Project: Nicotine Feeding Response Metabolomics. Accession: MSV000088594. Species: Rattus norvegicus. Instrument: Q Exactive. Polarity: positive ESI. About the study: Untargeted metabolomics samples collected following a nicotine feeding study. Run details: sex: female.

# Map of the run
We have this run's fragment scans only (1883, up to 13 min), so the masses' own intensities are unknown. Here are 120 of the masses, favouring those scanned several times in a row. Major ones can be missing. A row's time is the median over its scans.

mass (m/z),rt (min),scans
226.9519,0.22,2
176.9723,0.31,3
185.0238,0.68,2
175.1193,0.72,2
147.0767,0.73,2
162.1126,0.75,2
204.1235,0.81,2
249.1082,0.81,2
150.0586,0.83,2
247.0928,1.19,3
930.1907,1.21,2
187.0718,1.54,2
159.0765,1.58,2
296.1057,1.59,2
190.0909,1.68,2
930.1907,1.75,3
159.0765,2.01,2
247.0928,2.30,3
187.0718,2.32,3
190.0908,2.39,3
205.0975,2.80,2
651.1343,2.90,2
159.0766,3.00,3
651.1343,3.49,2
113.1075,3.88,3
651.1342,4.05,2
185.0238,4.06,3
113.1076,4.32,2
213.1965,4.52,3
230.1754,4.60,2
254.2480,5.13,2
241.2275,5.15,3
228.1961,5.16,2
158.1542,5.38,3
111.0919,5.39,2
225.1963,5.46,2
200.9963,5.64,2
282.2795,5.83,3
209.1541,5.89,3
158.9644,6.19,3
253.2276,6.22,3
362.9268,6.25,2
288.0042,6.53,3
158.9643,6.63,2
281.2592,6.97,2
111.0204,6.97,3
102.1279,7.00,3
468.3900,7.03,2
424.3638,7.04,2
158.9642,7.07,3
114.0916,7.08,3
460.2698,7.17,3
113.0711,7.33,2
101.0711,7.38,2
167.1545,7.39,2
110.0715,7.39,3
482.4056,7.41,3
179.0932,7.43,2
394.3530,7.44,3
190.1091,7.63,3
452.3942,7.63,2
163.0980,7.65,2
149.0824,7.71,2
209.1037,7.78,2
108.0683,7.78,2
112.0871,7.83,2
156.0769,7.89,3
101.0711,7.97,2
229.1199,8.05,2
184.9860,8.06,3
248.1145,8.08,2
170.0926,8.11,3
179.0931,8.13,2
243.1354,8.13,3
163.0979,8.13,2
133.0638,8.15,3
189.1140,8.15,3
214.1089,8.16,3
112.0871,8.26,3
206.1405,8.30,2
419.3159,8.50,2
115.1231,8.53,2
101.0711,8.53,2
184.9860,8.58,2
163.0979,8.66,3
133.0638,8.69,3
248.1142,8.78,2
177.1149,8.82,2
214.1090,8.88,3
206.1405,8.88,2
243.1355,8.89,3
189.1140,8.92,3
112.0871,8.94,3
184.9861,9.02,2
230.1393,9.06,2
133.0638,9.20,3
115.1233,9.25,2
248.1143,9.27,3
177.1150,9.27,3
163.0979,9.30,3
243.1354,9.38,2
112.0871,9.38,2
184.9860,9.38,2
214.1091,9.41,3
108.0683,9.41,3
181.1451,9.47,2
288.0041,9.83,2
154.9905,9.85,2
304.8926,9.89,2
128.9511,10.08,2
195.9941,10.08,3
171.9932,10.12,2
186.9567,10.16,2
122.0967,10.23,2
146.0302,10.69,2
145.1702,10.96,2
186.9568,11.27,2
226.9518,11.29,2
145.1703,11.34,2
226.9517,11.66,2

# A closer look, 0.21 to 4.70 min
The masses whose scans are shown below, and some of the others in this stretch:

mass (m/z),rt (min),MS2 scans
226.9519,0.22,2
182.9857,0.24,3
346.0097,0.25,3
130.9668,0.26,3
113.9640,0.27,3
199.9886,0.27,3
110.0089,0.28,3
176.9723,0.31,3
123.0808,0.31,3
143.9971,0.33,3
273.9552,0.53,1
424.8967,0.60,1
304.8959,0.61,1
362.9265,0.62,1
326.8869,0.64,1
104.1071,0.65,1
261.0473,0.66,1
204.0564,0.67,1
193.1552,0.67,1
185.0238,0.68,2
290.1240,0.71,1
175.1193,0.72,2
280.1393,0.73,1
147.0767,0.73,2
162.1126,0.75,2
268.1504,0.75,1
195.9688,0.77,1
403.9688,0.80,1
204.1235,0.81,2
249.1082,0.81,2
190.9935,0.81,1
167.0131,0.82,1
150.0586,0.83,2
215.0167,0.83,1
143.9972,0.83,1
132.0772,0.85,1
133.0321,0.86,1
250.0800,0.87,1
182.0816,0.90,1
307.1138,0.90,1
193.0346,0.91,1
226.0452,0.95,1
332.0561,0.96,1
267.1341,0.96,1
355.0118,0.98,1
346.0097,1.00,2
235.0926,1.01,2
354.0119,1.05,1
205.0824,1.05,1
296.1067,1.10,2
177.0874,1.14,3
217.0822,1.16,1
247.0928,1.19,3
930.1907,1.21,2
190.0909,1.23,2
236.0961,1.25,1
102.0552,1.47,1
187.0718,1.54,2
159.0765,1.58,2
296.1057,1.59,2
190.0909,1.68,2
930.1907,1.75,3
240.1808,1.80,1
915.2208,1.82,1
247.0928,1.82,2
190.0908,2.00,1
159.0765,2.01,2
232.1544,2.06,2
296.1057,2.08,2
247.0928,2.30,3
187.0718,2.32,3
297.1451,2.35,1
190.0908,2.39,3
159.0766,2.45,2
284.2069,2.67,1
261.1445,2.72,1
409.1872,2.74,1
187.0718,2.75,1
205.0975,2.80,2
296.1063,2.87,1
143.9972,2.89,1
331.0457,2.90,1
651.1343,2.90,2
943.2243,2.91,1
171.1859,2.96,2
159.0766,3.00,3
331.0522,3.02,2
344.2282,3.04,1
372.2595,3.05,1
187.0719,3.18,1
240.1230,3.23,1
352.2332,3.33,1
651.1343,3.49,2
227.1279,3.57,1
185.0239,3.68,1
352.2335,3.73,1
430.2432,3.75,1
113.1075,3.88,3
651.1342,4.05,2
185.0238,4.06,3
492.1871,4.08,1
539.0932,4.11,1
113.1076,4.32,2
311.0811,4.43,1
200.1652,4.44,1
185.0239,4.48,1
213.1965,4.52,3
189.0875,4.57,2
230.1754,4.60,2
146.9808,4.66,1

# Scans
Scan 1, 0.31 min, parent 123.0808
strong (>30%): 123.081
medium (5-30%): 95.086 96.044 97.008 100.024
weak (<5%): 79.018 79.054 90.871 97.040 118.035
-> Ion C8H11O+, likely [M+H]+ of C8H10O; structure open.

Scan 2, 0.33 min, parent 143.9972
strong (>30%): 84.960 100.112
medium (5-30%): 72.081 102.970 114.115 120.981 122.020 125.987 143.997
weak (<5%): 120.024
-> Reads as inorganic or metal-containing ion. This scan alone may not settle the call. Confidence 0.78.

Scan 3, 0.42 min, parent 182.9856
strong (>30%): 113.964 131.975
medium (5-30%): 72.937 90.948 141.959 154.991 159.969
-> Reads as inorganic or metal-containing ion. Confidence 0.80.

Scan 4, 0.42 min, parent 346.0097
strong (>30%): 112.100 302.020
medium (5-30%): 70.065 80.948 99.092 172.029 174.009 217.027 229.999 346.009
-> Reads as iron adduct ion (FeC10H14N2O8+). This scan alone may not settle the call. Confidence 0.70.

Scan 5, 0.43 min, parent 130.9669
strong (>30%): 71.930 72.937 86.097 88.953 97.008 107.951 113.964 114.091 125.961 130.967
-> Reads as iron adduct ion (FeC2H5NO2+). Confidence 0.97.

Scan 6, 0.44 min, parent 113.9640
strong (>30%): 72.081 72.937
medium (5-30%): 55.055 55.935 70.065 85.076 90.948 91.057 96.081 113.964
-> Reads as iron adduct ion (FeC2H4NO+). This scan alone may not settle the call. Confidence 0.95.

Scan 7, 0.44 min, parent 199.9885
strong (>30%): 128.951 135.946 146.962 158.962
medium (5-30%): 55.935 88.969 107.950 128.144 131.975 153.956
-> Reads as inorganic or metal-containing ion. Confidence 0.80.

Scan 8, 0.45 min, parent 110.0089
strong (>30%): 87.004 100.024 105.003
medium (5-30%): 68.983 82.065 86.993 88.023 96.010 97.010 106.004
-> Reads as magnesium adduct ion (MgC3H4NO2+). Confidence 0.96.

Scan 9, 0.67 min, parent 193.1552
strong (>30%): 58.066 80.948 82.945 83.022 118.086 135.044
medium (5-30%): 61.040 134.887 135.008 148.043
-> Small ions: 118.086 C5H12NO2+, 58.066 C3H8N+.

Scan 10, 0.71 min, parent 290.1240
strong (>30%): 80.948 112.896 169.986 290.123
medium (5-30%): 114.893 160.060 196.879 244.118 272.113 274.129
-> Mass differences fit H2O to 272.113, CH2O2 to 244.118.

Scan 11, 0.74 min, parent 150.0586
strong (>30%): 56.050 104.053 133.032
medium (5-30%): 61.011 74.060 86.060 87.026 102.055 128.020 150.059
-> Methionine, C5H11NO2S, [M+H]+, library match (level 2). SMILES CSCCC(N)C(=O)O. Compound class: Organic acids and derivatives > Carboxylic acids and derivatives.
Peak formulas, by exact mass: 56.050: C3H6N+ loss of C2H6O2S; 61.011: C2H5S+ loss of C3H7NO2; 74.060: C3H8NO+ loss of C2H4OS; 87.026: C4H7S+ loss of CH5NO2; 102.055: C4H8NO2+ loss of CH4S; 104.053: C4H10NS+ loss of CH2O2; 133.032: C5H9O2S+ loss of NH3; 150.059: C5H12NO2S+ (precursor)

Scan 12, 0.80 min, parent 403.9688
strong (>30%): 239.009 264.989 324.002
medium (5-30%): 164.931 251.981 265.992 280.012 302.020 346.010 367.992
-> Mass differences fit HCl to 367.992, HPO3 to 324.002.

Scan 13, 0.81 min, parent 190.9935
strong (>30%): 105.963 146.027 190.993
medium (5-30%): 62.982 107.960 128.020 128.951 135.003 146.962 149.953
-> No confident match or formula.

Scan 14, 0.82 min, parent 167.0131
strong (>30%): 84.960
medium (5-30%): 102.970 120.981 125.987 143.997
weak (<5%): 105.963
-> Reads as inorganic or metal-containing ion. Confidence 0.80.

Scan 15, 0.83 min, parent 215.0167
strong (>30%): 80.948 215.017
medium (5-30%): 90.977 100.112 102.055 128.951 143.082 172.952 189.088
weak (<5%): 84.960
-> Best ion formula, uncertain: C6H8NaO7+. This scan alone may not settle the call.

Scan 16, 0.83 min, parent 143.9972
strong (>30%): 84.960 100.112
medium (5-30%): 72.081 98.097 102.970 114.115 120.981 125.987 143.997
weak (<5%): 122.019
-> No annotation.

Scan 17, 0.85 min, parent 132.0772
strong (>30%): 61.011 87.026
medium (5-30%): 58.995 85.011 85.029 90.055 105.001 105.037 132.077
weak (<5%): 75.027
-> The ion is C4H10N3O2+. Some main peaks are unassigned, so the spectrum may be mixed.

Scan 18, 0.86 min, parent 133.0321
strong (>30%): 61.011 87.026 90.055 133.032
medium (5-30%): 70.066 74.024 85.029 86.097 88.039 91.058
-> Comes out with scan 11, and the two masses fit one molecule, C5H11NO2S, as [M+H]+ there and [M+H-NH3]+ here. Without that clue: Mass differences fit CH2O2 to 87.026, CH4S to 85.029. Small ions: 85.029 C4H5O2+.

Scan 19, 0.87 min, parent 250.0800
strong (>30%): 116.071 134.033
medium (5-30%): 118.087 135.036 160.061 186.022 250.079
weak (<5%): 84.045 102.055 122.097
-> [M+Na]+ of C9H13N3O4; best candidate, uncertain: Deoxycytidine, N=c1ccn(C2CC(O)C(CO)O2)c(O)n1. Confidence 0.54.
Ranked candidates for C9H13N3O4 [M+Na]+: Deoxycytidine, N=c1ccn(C2CC(O)C(CO)O2)c(O)n1, p=0.54; CC1OC(n2ccc(N)nc2=O)C(O)C1O, p=0.08; Pentopyranine-C, N=c1ccn(C2OCC(O)CC2O)c(O)n1, p=0.04; other, p=0.34
Peak formulas, by exact mass: 84.045: C4H6NO+; 102.055: C4H8NO2+; 116.071: C5H10NO2+; 118.087: C5H12NO2+; 122.097: C8H12N+; 134.033: C4H5N3NaO+; 160.061: C6H10NO4+ loss of C3H3N2Na; 250.079: C9H13N3NaO4+ (precursor)

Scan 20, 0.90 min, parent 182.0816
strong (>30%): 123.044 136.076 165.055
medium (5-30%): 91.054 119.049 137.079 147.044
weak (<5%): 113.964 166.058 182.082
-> Level 2: Tyrosine | C9H11NO3 | [M+H]+ | NC(Cc1ccc(O)cc1)C(=O)O. (Organic acids and derivatives > Carboxylic acids and derivatives).
Peak formulas, by exact mass: 91.054: C7H7+ loss of C2H5NO3; 119.049: C8H7O+ loss of CH5NO2; 123.044: C7H7O2+ loss of C2H5NO; 136.076: C8H10NO+ loss of CH2O2; 147.044: C9H7O2+ loss of H2O + NH3; 165.055: C9H9O3+ loss of NH3; 182.082: C9H12NO3+ (precursor)

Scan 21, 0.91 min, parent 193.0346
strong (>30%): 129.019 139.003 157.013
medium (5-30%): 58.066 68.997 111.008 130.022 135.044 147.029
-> [M+H]+ of Citric acid (C6H8O7); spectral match. O=C(O)CC(O)(CC(=O)O)C(=O)O. Class: Carboxylic acids and derivatives.
Peak formulas, by exact mass: 68.997: C3HO2+; 111.008: C5H3O3+; 129.019: C5H5O4+ loss of CH2O2 + H2O; 147.029: C5H7O5+ loss of CH2O2; 157.013: C6H5O5+ loss of 2 H2O

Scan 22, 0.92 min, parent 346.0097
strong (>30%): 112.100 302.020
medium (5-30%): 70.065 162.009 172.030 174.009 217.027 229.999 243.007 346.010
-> Mass differences fit CO2 to 302.020. Small ions: 70.065 C4H8N+. Commonly read as 70.065 (proline immonium), though other structures fit.

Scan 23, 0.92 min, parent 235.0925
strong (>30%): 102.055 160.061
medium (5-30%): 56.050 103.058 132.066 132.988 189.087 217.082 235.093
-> [M+H]+ of C8H14N2O6, probably Ethylenediaminetriacetic acid, O=C(O)CNCCN(CC(=O)O)CC(=O)O. Confidence 0.71. Class: Carboxylic acids and derivatives.
Ranked candidates for C8H14N2O6 [M+H]+: Ethylenediaminetriacetic acid, O=C(O)CNCCN(CC(=O)O)CC(=O)O, p=0.71; other, p=0.29
Peak formulas, by exact mass: 56.050: C3H6N+; 102.055: C4H8NO2+ (*CCNCC(=O)O); 132.066: C5H10NO3+; 132.988: C2HN2O5+; 160.061: C6H10NO4+ (*CCN(CC(=O)O)CC(=O)O); 189.087: C7H13N2O4+ loss of CH2O2; 217.082: C8H13N2O5+ loss of H2O; 235.093: C8H15N2O6+ (precursor)

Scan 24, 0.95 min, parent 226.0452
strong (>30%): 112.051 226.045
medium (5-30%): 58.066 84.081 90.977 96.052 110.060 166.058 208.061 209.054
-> Elutes with scan 20, and the two masses fit one molecule, C9H11NO3, as [M+H]+ there and [M+2Na-H]+ here. Going by this scan only: Small ions: 112.051 C4H6N3O+.

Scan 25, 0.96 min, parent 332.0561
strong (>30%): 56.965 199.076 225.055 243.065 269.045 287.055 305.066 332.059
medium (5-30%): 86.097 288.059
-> Small ions: 86.097 C5H12N+. Commonly read as 86.097 (leucine or isoleucine immonium), though other structures fit.

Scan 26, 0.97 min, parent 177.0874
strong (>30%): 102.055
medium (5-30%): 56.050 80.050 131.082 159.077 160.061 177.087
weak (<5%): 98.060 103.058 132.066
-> [M+H]+ of C6H12N2O4, probably Ethylenediaminediacetic acid, O=C(O)CNCCNCC(=O)O. Confidence 0.72. Class: Carboxylic acids and derivatives.
Ranked candidates for C6H12N2O4 [M+H]+: Ethylenediaminediacetic acid, O=C(O)CNCCNCC(=O)O, p=0.72; 2-[2-aminoethyl(carboxymethyl)amino]acetic acid, NCCN(CC(=O)O)CC(=O)O, p=0.11; other, p=0.17
Peak formulas, by exact mass: 56.050: C3H6N+; 80.050: C5H6N+; 98.060: C5H8NO+ loss of CH5NO3; 102.055: C4H8NO2+ (*CCNCC(=O)O); 131.082: C5H11N2O2+ loss of CH2O2; 132.066: C5H10NO3+ loss of CH3NO; 159.077: C6H11N2O3+ loss of H2O; 160.061: C6H10NO4+ loss of NH3; 177.087: C6H13N2O4+ (precursor)

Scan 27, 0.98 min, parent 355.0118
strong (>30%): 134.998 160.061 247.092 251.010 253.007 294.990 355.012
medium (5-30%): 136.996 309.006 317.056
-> Mass differences fit CH2O2 to 309.006, C2H4O2 to 294.990.

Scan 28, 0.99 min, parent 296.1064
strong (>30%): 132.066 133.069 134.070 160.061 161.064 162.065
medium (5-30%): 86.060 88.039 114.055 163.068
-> Small ions: 132.066 C5H10NO3+, 114.055 C5H8NO2+, 88.039 C3H6NO2+, 86.060 C4H8NO+.

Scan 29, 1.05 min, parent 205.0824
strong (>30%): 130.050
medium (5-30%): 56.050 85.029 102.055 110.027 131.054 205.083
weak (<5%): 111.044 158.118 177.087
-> Ion C7H13N2O5+, likely [M+H]+ of C7H12N2O5; structure open. Confidence 0.89. Class: Carboxylic acids and derivatives.
Ranked candidates for C7H12N2O5 [M+H]+: O=CN(CCNCC(=O)O)CC(=O)O (in silico), p=0.16; glycyl-glutamate, NCC(=O)NC(CCC(=O)O)C(=O)O, p=0.09; other, p=0.75
Peak formulas, by exact mass: 56.050: C3H6N+; 85.029: C4H5O2+; 102.055: C4H8NO2+; 111.044: C6H7O2+ loss of CH6N2O3; 130.050: C5H8NO3+ loss of C2H5NO2; 177.087: C6H13N2O4+ loss of CO; 205.083: C7H13N2O5+ (precursor)

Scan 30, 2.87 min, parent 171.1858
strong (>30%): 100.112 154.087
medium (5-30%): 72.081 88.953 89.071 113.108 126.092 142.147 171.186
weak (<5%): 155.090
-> Ion C10H23N2+, likely [M+H]+ of C10H22N2; structure open. Some main peaks are unassigned, so the spectrum may be mixed.

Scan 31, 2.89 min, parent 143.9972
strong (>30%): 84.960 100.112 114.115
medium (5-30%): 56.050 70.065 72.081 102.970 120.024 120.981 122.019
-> Reads as inorganic or metal-containing ion. This scan alone may not settle the call. Confidence 0.78.

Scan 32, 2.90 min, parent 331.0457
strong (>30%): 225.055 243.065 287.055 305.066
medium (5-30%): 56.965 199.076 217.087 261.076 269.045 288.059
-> Mass differences fit CO2 to 287.055.

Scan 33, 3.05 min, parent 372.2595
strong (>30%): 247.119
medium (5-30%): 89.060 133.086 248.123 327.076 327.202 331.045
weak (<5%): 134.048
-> Best ion formula, uncertain: C16H38NO8+. This scan alone may not settle the call. Some main peaks are unassigned, so the spectrum may be mixed.

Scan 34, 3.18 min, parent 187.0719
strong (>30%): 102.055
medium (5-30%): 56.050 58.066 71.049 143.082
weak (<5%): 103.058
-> Best ion formula, uncertain: C7H11N2O4+. Confidence 0.60.
Ranked candidates for C7H11N2O4 [M]+: O=C(O)C[N+]1(CC(=O)O)C=NCC1, p=0.11; other, p=0.89
Peak formulas, by exact mass: 56.050: C3H6N+; 58.066: C3H8N+; 71.049: C4H7O+; 102.055: C4H8NO2+ loss of C3H3NO2; 143.082: C6H11N2O2+ loss of CO2

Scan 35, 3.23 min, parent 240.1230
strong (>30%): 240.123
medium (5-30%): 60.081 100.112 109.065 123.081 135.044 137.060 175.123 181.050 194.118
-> Ion C12H18NO4+, likely [M+H]+ of C12H17NO4; structure open. Confidence 0.82.
Ranked candidates: 3-(3,4-dihydroxyphenyl)-2-(propylamino)propanoic acid, CCCNC(Cc1ccc(O)c(O)c1)C(=O)O as [M+H]+, p=0.07; [1-carboxy-2-(3,4-dihydroxyphenyl)ethyl]-trimethylazanium, C[N+](C)(C)C(Cc1ccc(O)c(O)c1)C(=O)O as [M+H]+, p=0.06; CCC(NCCc1ccc(O)c(O)c1)C(=O)O as [M+H]+, p=0.03; other, p=0.84
Peak formulas, by exact mass: 60.081: C3H10N+; 100.112: C6H14N+; 109.065: C7H9O+; 123.081: C8H11O+; 135.044: C8H7O2+; 137.060: C8H9O2+; 181.050: C9H9O4+ loss of C3H9N; 194.118: C11H16NO2+ loss of CH2O2; 240.123: C12H18NO4+ (precursor)

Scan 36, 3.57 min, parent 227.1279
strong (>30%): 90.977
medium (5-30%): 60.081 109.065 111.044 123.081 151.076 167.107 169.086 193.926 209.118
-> Best ion formula, uncertain: C12H19O4+. Some main peaks are unassigned, so the spectrum may be mixed.

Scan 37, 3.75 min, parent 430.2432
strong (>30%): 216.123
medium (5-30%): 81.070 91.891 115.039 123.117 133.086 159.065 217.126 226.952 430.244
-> [M+H]+ of C21H35NO8, probably COC(=O)CCC(=O)OCCN1C(C)(C)CC(OC(=O)CCC(=O)OC)CC1(C)C. Confidence 0.75.
Ranked candidates for C21H35NO8 [M+H]+: COC(=O)CCC(=O)OCCN1C(C)(C)CC(OC(=O)CCC(=O)OC)CC1(C)C, p=0.75; other, p=0.25
Peak formulas, by exact mass: 81.070: C6H9+; 115.039: C5H7O3+ (*C(=O)CCC(=O)OC); 123.117: C9H15+; 133.086: C6H13O3+; 159.065: C7H11O4+ (*CCOC(=O)CCC(=O)OC); 216.123: C10H18NO4+; 430.244: C21H36NO8+ (precursor)

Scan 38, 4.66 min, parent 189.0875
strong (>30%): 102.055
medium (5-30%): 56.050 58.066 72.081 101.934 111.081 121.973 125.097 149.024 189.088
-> The ion is C7H13N2O4+. Confidence 0.99. Class: Carboxylic acids and derivatives. Possibly formed in the source.
Peak formulas, by exact mass: 56.050: C3H6N+; 58.066: C3H8N+; 72.081: C4H10N+; 102.055: C4H8NO2+ loss of C3H5NO2; 189.088: C7H13N2O4+ (precursor)

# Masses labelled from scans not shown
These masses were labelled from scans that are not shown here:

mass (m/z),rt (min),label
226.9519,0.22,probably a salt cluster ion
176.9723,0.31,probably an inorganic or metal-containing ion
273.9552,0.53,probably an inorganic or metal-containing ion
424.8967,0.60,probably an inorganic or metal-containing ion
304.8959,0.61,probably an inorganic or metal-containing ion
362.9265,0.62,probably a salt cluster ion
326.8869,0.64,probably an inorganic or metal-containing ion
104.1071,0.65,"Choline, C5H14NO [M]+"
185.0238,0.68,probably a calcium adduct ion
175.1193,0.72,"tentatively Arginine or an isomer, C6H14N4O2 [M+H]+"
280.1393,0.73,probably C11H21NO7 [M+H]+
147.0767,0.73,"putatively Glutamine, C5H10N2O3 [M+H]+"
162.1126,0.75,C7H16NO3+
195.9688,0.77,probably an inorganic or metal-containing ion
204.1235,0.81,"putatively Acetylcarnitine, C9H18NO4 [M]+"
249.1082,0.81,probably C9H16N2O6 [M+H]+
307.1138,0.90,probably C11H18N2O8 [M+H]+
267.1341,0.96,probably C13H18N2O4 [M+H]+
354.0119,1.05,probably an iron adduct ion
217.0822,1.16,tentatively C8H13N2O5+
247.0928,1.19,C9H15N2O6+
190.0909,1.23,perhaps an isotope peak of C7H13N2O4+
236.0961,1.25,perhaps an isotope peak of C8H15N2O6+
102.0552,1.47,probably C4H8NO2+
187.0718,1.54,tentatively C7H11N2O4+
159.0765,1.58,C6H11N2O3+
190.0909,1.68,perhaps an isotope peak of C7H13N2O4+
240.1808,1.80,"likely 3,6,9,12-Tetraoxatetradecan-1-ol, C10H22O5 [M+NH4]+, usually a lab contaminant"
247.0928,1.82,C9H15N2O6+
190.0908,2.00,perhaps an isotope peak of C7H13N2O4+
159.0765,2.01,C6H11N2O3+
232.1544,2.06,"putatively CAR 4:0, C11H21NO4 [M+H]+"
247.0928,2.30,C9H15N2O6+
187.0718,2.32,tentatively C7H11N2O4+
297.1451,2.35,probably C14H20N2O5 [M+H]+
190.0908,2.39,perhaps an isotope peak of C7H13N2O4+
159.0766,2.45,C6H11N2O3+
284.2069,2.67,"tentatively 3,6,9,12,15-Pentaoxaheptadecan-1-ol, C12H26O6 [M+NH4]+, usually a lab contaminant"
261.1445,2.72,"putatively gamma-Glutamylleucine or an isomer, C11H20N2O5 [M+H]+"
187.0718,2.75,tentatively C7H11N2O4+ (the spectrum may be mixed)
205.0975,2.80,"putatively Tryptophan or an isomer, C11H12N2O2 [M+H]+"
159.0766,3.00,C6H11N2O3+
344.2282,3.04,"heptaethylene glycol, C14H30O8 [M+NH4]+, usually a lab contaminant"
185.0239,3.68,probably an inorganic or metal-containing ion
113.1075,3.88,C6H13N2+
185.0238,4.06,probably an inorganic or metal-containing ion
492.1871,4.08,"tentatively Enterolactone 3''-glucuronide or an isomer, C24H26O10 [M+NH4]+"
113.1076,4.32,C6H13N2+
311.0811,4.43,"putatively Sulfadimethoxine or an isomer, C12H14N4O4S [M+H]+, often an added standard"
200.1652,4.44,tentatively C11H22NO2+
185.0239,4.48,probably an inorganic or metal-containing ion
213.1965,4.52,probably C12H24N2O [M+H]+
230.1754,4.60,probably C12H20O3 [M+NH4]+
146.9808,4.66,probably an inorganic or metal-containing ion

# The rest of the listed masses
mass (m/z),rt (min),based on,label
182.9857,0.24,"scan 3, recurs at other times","probably an inorganic or metal-containing ion (perhaps background, or a peak's tail)"
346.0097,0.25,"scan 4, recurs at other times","probably an iron adduct ion (perhaps background, or a peak's tail)"
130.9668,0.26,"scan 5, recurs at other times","probably an iron adduct ion (perhaps background, or a peak's tail)"
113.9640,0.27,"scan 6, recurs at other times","probably an iron adduct ion (perhaps background, or a peak's tail)"
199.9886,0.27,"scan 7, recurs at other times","probably an inorganic or metal-containing ion (perhaps background, or a peak's tail)"
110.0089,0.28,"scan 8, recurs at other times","probably a magnesium adduct ion (perhaps background, or a peak's tail)"
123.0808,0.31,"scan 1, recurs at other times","probably C8H10O [M+H]+ (perhaps background, or a peak's tail)"
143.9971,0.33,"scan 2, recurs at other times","probably an inorganic or metal-containing ion (perhaps background, or a peak's tail)"
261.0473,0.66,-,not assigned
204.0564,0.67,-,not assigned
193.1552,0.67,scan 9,not assigned
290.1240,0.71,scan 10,not assigned
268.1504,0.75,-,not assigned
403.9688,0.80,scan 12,not assigned
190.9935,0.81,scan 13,not assigned
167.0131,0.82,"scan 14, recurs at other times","probably an inorganic or metal-containing ion (perhaps background, or a peak's tail)"
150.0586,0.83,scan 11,"putatively Methionine, C5H11NO2S [M+H]+"
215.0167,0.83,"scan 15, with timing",probably [M+Na]+ of the molecule that gives 193.0346 (putatively Citric acid)
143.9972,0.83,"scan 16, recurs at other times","not assigned (perhaps background, or a peak's tail)"
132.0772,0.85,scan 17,probably C4H10N3O2+ (the spectrum may be mixed)
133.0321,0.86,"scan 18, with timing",probably [M+H-NH3]+ of the molecule that gives 150.0586 (putatively Methionine)
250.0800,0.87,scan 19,"tentatively Deoxycytidine, C9H13N3O4 [M+Na]+"
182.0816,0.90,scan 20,"putatively Tyrosine, C9H11NO3 [M+H]+"
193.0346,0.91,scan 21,"putatively Citric acid, C6H8O7 [M+H]+"
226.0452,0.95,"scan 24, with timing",probably [M+2Na-H]+ of the molecule that gives 182.0816 (putatively Tyrosine)
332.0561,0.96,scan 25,not assigned
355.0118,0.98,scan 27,not assigned
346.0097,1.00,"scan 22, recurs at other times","not assigned (perhaps background, or a peak's tail)"
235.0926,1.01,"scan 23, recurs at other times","likely Ethylenediaminetriacetic acid, C8H14N2O6 [M+H]+ (perhaps background, or a peak's tail)"
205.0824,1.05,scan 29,probably C7H12N2O5 [M+H]+
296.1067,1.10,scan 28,not assigned
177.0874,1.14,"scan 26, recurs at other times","likely Ethylenediaminediacetic acid, C6H12N2O4 [M+H]+ (perhaps background, or a peak's tail)"
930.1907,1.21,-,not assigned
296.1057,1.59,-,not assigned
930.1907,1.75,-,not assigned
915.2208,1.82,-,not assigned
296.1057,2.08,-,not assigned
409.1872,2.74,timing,probably [2M+H]+ of the molecule that gives 205.0975 (putatively Tryptophan or an isomer)
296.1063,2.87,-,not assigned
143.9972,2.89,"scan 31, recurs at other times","probably an inorganic or metal-containing ion (perhaps background, or a peak's tail)"
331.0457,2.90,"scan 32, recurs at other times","not assigned (perhaps background, or a peak's tail)"
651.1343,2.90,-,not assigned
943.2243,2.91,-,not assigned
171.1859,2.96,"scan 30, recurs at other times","probably C10H22N2 [M+H]+ (the spectrum may be mixed) (perhaps background, or a peak's tail)"
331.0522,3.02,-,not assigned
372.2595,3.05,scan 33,tentatively C16H38NO8+ (the spectrum may be mixed)
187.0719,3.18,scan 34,tentatively C7H11N2O4+
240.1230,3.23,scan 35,probably C12H17NO4 [M+H]+
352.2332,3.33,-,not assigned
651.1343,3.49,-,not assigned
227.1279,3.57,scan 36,tentatively C12H19O4+ (the spectrum may be mixed)
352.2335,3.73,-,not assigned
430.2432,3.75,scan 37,"likely COC(=O)CCC(=O)OCCN1C(C)(C)CC(OC(=O)CCC(=O)OC)CC1(C)C, C21H35NO8 [M+H]+, usually a lab contaminant"
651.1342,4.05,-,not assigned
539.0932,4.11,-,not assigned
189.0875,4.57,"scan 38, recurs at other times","C7H13N2O4+ (perhaps background, or a peak's tail)"

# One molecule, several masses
- At 0.83 min, 2 masses probably come from one molecule, putatively Methionine (C5H11NO2S): 150.0586 [M+H]+ and 133.0321 [M+H-NH3]+.
- At 0.90 min, 2 masses probably come from one molecule, putatively Tyrosine (C9H11NO3): 182.0816 [M+H]+ and 226.0452 [M+2Na-H]+.
- At 0.91 min, 2 masses probably come from one molecule, putatively Citric acid (C6H8O7): 193.0346 [M+H]+ and 215.0167 [M+Na]+.
- At 2.80 min, 2 masses probably come from one molecule, putatively Tryptophan or an isomer (C11H12N2O2): 205.0975 [M+H]+ and 409.1872 [2M+H]+.